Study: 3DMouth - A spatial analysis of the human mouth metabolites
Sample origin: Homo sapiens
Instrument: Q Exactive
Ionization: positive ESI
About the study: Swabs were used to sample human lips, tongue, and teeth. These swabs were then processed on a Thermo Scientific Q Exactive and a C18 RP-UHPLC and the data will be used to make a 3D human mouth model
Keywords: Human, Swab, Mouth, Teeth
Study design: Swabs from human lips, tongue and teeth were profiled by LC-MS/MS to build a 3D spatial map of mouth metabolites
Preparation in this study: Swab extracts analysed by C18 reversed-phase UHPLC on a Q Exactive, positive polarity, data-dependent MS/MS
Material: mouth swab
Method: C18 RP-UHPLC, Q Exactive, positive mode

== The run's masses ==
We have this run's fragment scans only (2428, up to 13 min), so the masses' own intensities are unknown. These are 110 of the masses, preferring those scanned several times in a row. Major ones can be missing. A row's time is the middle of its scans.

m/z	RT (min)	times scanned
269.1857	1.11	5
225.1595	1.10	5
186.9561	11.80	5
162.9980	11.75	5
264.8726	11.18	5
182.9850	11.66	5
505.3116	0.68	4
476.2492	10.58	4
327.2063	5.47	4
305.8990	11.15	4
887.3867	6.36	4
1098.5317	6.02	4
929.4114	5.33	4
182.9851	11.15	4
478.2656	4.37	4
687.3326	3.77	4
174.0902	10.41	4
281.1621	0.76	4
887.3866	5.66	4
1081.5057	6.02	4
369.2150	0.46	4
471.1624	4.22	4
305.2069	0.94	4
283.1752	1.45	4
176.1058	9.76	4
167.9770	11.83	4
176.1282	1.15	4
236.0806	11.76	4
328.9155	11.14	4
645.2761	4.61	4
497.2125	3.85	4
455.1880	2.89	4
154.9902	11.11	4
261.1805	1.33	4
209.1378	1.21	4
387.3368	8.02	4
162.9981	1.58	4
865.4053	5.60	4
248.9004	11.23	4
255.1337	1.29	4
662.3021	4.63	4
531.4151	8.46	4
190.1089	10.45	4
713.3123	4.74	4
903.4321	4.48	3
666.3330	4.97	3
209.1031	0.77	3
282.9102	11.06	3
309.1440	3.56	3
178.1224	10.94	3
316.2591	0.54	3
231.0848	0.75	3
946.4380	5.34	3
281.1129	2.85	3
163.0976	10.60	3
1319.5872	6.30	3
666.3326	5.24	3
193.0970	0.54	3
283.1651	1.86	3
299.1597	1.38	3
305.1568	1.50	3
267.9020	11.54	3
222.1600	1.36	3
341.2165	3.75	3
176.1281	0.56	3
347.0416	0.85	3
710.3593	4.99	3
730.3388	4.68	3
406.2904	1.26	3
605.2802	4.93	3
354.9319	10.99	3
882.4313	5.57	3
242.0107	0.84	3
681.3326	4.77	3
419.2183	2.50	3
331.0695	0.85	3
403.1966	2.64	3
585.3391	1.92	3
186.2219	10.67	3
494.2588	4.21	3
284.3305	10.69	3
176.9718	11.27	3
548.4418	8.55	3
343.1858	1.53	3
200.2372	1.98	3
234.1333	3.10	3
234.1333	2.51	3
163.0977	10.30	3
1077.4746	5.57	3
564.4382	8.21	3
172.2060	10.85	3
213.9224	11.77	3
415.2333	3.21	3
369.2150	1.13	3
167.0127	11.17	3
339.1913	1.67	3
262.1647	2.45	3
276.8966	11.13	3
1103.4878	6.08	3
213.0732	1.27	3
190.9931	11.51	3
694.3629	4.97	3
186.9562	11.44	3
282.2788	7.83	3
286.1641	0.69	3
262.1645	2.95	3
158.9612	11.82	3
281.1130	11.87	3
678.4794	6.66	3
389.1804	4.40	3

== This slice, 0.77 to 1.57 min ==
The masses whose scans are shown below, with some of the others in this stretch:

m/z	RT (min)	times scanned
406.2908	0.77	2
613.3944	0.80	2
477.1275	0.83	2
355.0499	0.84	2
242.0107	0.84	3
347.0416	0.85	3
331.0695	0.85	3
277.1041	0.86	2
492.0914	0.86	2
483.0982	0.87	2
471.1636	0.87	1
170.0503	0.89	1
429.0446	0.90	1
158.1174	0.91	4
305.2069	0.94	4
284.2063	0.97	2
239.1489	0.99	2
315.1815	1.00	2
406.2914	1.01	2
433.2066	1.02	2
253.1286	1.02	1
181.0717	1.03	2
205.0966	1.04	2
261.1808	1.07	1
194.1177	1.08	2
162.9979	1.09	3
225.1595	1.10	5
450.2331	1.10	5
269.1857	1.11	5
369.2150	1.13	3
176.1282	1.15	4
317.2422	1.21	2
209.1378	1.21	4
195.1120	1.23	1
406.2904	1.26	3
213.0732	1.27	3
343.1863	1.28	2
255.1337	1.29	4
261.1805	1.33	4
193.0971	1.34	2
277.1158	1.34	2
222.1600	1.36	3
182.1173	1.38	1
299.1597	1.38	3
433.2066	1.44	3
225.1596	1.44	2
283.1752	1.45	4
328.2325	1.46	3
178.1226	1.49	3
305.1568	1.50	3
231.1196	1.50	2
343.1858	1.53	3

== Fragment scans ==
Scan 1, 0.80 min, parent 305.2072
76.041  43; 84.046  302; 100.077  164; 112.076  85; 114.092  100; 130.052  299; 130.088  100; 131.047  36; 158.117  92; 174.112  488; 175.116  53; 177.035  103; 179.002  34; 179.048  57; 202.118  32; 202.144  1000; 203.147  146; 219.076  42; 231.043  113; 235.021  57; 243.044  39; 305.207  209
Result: Low-mass fragments fit 130.088 C6H12NO2+, 100.077 C5H10NO+, 84.046 C4H6NO+. Possible markers: 84.046 (glutamate or glutamine fragment). Candidate ion formulas, none certain: C14H29N2O5+ 0.41. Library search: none.

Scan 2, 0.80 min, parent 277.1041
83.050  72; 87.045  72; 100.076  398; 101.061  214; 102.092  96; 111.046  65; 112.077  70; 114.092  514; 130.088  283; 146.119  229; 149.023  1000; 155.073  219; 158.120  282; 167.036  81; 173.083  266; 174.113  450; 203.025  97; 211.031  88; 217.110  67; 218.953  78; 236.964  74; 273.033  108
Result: Low-mass fragments fit 146.119 C7H16NO2+, 130.088 C6H12NO2+, 111.046 C6H7O2+, 87.045 C4H7O2+. No confident formula. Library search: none.

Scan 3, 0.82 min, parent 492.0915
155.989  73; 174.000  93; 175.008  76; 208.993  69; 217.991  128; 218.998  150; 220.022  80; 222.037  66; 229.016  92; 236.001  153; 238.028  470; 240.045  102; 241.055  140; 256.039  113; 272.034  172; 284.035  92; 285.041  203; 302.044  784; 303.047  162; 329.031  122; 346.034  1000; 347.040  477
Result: Likely iron adduct ion: FeC18H28O12+.

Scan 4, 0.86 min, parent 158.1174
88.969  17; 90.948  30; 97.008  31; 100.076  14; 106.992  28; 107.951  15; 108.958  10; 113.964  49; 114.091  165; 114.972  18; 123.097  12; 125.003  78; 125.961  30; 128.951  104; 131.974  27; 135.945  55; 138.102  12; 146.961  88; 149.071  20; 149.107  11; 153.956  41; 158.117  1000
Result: Best ion formula, uncertain: C8H16NO2+. A better scan would help confirm this.

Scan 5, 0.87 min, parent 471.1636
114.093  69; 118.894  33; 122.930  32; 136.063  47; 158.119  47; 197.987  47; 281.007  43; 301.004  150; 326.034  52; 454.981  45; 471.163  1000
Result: Ion formula C20H32KO10+; adduct and structure open. This ion alone may not settle the call.

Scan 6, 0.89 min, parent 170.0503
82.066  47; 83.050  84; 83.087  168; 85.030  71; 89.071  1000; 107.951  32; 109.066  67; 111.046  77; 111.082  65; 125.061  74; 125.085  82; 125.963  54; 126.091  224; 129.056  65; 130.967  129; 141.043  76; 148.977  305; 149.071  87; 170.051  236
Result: Best ion formula, uncertain: C6H10NaO4+. The selected precursor is its M+1 isotope peak.

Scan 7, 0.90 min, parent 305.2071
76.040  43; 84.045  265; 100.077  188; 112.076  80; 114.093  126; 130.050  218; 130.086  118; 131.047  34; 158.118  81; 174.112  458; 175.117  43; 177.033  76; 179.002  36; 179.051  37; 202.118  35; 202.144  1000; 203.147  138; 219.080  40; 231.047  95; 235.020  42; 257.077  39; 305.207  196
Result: Candidate ion formulas, none certain: C14H29N2O5+ 0.53. If right, neutral C14H28N2O5, [M+H]+. Under C14H29N2O5+: assigned ions: 202.144 C10H20NO3+, 174.112 C8H16NO3+, 158.118 C8H16NO2+, 130.086 C6H12NO2+, 130.050 C5H8NO3+, 114.093 C6H12NO+, 112.076 C6H10NO+, 100.077 C5H10NO+, 84.045 C4H6NO+, 76.040 C2H6NO2+. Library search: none.

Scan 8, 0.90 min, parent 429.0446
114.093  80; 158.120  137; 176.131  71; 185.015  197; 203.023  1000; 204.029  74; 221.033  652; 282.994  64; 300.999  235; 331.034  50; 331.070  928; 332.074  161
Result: Precursor loses H3PO4 to 331.070. Low-mass fragments fit 114.093 C6H12NO+. No confident formula. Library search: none.

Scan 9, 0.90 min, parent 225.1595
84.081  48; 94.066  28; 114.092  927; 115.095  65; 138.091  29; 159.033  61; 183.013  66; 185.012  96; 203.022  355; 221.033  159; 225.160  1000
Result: Ion C12H21N2O2+, likely [M+H]+ of C12H20N2O2; structure open. A better scan would help confirm this.
Peak formulas, by exact mass: 84.081 C5H10N+ (C7H11NO2 lost); 114.092 C6H12NO+ (C6H9NO lost); 225.160 C12H21N2O2+ precursor

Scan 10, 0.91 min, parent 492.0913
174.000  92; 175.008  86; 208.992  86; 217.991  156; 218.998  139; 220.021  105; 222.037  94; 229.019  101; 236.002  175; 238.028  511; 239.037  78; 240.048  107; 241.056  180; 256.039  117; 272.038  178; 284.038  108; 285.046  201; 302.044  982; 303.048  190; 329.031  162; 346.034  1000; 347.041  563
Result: Likely iron adduct ion: FeC18H28O12+.

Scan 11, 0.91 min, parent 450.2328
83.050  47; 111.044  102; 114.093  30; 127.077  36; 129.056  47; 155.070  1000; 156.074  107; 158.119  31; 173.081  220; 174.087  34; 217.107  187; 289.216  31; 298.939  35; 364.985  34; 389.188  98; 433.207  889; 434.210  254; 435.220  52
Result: Likely 1,4,7,14,17,20-hexaoxacyclohexacosane-8,13,21,26-tetrone, O=C1CCCCC(=O)OCCOCCOC(=O)CCCCC(=O)OCCOCCO1 (C20H32O10, [M+NH4]+). Class: Carboxylic acids and derivatives.
Possible structures for C20H32O10 [M+NH4]+ (probability): 1,4,7,14,17,20-hexaoxacyclohexacosane-8,13,21,26-tetrone, O=C1CCCCC(=O)OCCOCCOC(=O)CCCCC(=O)OCCOCCO1, p=73%; something else, p=27%
Peak formulas, by exact mass: 83.050 C5H7O+; 111.044 C6H7O2+; 129.056 C6H9O3+; 173.081 C8H13O4+; 217.107 C10H17O5+; 433.207 C20H33O10+ (NH3 lost)

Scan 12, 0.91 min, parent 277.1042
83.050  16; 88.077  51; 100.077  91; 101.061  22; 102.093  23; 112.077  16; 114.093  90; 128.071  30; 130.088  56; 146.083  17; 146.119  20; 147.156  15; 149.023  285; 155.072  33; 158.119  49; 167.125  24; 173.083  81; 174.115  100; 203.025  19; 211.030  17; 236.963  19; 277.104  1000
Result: Best ion formula, uncertain: C10H22KO6+. This ion alone may not settle the call.

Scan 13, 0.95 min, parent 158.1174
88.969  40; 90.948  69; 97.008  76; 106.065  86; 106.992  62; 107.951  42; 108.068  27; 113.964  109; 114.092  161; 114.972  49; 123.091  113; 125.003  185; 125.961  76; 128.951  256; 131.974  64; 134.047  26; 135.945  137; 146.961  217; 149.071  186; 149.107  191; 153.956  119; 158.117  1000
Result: Best ion formula, uncertain: C8H16NO2+. A better scan would help confirm this. Some main peaks are unassigned, so the spectrum may be mixed.

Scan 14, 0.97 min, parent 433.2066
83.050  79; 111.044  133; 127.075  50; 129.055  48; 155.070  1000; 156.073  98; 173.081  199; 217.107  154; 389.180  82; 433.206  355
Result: Tentatively 1,4,7,14,17,20-hexaoxacyclohexacosane-8,13,21,26-tetrone, O=C1CCCCC(=O)OCCOCCOC(=O)CCCCC(=O)OCCOCCO1 (C20H32O10, [M+H]+). Class: Carboxylic acids and derivatives.
Possible structures for C20H32O10 [M+H]+ (probability): 1,4,7,14,17,20-hexaoxacyclohexacosane-8,13,21,26-tetrone, O=C1CCCCC(=O)OCCOCCOC(=O)CCCCC(=O)OCCOCCO1, p=67%; something else, p=33%
Peak formulas, by exact mass: 83.050 C5H7O+; 111.044 C6H7O2+; 127.075 C7H11O2+; 129.055 C6H9O3+; 173.081 C8H13O4+; 217.107 C10H17O5+; 389.180 C18H29O9+ (C2H4O lost); 433.206 C20H33O10+ precursor

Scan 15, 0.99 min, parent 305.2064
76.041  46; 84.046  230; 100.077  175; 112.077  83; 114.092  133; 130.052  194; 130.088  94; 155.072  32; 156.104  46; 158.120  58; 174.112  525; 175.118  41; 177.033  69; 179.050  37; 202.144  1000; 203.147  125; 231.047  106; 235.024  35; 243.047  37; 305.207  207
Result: Candidate ion formulas, none certain: C14H29N2O5+ 0.86. If right, neutral C14H28N2O5, [M+H]+. Under C14H29N2O5+: assigned product ions: 202.144 C10H20NO3+, 174.112 C8H16NO3+, 130.088 C6H12NO2+, 130.052 C5H8NO3+, 114.092 C6H12NO+, 112.077 C6H10NO+, 100.077 C5H10NO+, 84.046 C4H6NO+, 76.041 C2H6NO2+. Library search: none.

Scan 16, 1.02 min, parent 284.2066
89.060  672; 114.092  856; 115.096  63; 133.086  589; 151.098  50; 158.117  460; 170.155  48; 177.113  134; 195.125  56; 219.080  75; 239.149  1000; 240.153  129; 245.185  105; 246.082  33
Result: Best ion formula, uncertain: C12H30NO6+. Class: Organooxygen compounds. A better scan would help confirm this.
Peak formulas, by exact mass: 89.060 C4H9O2+; 133.086 C6H13O3+; 151.098 C6H15O4+ (C6H15NO2 lost); 170.155 C10H20NO+; 239.149 C10H23O6+ (C2H7N lost)

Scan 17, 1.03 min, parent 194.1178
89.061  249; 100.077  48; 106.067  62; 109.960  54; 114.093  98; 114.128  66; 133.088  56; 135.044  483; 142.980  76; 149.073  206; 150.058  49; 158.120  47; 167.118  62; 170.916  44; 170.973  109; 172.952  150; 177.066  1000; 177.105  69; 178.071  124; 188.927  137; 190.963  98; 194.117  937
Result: Ion formula C11H16NO2+; adduct and structure open.

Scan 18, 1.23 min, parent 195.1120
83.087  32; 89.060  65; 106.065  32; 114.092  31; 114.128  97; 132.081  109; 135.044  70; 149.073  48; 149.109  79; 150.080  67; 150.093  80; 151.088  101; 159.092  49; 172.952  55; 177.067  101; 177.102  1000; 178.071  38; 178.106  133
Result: Best ion formula, uncertain: C10H15N2O2+. This ion alone may not settle the call.
Peak formulas, by exact mass: 132.081 C9H10N+ (CH5NO2 lost); 135.044 C8H7O2+ (C2H8N2 lost); 149.073 C8H9N2O+ (C2H6O lost); 150.093 C9H12NO+ (CH3NO lost); 151.088 C8H11N2O+ (C2H4O lost); 159.092 C10H11N2+ (2 H2O lost); 177.102 C10H13N2O+ (H2O lost)

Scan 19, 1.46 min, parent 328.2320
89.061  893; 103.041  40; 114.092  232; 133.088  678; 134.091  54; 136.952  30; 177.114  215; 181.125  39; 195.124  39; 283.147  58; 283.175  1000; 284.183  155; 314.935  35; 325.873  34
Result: Best ion formula, uncertain: C14H34NO7+. Class: Organooxygen compounds.
Peak formulas, by exact mass: 89.061 C4H9O2+; 103.041 C4H7O3+; 133.088 C6H13O3+; 283.175 C12H27O7+ (C2H7N lost)

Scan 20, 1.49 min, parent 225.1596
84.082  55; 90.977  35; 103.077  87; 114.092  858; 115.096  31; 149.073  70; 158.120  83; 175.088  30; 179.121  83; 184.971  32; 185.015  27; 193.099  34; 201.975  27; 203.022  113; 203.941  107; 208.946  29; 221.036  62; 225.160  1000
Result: Best ion formula, uncertain: C12H21N2O2+.
Peak formulas, by exact mass: 84.082 C5H10N+ (C7H11NO2 lost); 103.077 C5H11O2+ (C7H10N2 lost); 114.092 C6H12NO+ (C6H9NO lost); 158.120 C8H16NO2+ (C4H5N lost); 225.160 C12H21N2O2+ precursor

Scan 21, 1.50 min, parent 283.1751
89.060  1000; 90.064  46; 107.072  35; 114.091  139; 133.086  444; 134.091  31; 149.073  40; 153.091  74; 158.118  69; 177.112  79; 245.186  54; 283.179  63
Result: Likely Hexaethylene glycol, OCCOCCOCCOCCOCCOCCO (C12H26O7, [M+H]+). Class: Organooxygen compounds.
Possible structures for C12H26O7 [M+H]+ (probability): Hexaethylene glycol, OCCOCCOCCOCCOCCOCCO, p=81%; something else, p=19%
Peak formulas, by exact mass: 89.060 C4H9O2+ from *CCOCCO; 133.086 C6H13O3+ from *CCOCCOCCO; 153.091 C9H13O2+; 177.112 C8H17O4+ from *CCOCCOCCOCCO; 283.179 C12H27O7+ precursor

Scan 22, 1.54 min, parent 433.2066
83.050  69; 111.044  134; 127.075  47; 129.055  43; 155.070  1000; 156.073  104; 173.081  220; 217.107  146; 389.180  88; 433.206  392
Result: Tentatively 1,4,7,14,17,20-hexaoxacyclohexacosane-8,13,21,26-tetrone, O=C1CCCCC(=O)OCCOCCOC(=O)CCCCC(=O)OCCOCCO1 (C20H32O10, [M+H]+). Class: Carboxylic acids and derivatives.
Possible structures for C20H32O10 [M+H]+ (probability): 1,4,7,14,17,20-hexaoxacyclohexacosane-8,13,21,26-tetrone, O=C1CCCCC(=O)OCCOCCOC(=O)CCCCC(=O)OCCOCCO1, p=67%; something else, p=33%
Peak formulas, by exact mass: 83.050 C5H7O+; 111.044 C6H7O2+; 127.075 C7H11O2+; 129.055 C6H9O3+; 173.081 C8H13O4+; 217.107 C10H17O5+; 389.180 C18H29O9+ (C2H4O lost); 433.206 C20H33O10+ precursor

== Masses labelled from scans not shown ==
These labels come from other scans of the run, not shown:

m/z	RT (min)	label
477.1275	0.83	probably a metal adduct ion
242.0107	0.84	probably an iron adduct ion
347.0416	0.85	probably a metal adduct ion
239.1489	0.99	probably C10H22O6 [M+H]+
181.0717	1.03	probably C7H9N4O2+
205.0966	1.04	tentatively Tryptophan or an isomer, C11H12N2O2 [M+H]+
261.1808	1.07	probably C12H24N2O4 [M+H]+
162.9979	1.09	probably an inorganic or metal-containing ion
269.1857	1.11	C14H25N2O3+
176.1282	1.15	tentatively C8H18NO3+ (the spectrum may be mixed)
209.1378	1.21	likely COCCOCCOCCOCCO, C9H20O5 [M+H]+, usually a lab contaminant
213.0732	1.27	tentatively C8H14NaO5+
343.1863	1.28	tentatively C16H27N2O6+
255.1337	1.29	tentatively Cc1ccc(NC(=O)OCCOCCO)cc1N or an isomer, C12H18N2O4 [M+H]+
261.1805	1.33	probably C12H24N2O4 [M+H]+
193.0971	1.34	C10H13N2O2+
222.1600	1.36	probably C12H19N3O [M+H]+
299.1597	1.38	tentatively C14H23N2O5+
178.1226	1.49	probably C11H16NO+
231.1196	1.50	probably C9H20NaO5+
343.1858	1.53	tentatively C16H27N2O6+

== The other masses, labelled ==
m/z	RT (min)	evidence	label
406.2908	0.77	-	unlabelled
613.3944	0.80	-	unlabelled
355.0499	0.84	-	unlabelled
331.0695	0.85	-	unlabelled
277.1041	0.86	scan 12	tentatively C10H22KO6+
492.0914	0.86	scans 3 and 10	probably an iron adduct ion
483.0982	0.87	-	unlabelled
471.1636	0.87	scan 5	probably C20H32KO10+
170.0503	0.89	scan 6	perhaps an isotope peak of C6H10NaO4+
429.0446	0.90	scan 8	unlabelled
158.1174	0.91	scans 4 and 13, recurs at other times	tentatively C8H16NO2+ (perhaps background, or a peak's tail)
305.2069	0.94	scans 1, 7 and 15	unlabelled
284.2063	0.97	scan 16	tentatively C12H30NO6+
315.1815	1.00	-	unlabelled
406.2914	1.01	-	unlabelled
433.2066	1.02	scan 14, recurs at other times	tentatively 1,4,7,14,17,20-hexaoxacyclohexacosane-8,13,21,26-tetrone, C20H32O10 [M+H]+, usually a lab contaminant (perhaps background, or a peak's tail)
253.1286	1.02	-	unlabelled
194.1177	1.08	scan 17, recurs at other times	probably C11H16NO2+ (perhaps background, or a peak's tail)
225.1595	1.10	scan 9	probably C12H20N2O2 [M+H]+
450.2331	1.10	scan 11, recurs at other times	likely 1,4,7,14,17,20-hexaoxacyclohexacosane-8,13,21,26-tetrone, C20H32O10 [M+NH4]+, usually a lab contaminant (perhaps background, or a peak's tail)
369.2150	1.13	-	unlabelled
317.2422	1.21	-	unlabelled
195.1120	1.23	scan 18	tentatively C10H15N2O2+
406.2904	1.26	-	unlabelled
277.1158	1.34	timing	probably [M+Na]+ of the molecule that gives 255.1337 (tentatively Cc1ccc(NC(=O)OCCOCCO)cc1N or an isomer)
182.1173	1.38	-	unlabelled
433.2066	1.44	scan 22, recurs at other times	tentatively 1,4,7,14,17,20-hexaoxacyclohexacosane-8,13,21,26-tetrone, C20H32O10 [M+H]+, usually a lab contaminant (perhaps background, or a peak's tail)
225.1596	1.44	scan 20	tentatively C12H21N2O2+
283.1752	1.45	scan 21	likely Hexaethylene glycol, C12H26O7 [M+H]+, usually a lab contaminant
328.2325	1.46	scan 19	tentatively C14H34NO7+
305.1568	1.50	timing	probably [M+Na]+ of the molecule that gives 283.1752 (likely Hexaethylene glycol), usually a lab contaminant

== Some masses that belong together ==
- At 1.29 min, 2 masses probably come from one molecule, tentatively Cc1ccc(NC(=O)OCCOCCO)cc1N or an isomer (C12H18N2O4): 255.1337 [M+H]+ and 277.1158 [M+Na]+.
- At 1.45 min, 2 masses probably come from one molecule, likely Hexaethylene glycol (C12H26O7), usually a lab contaminant: 283.1752 [M+H]+ and 305.1568 [M+Na]+.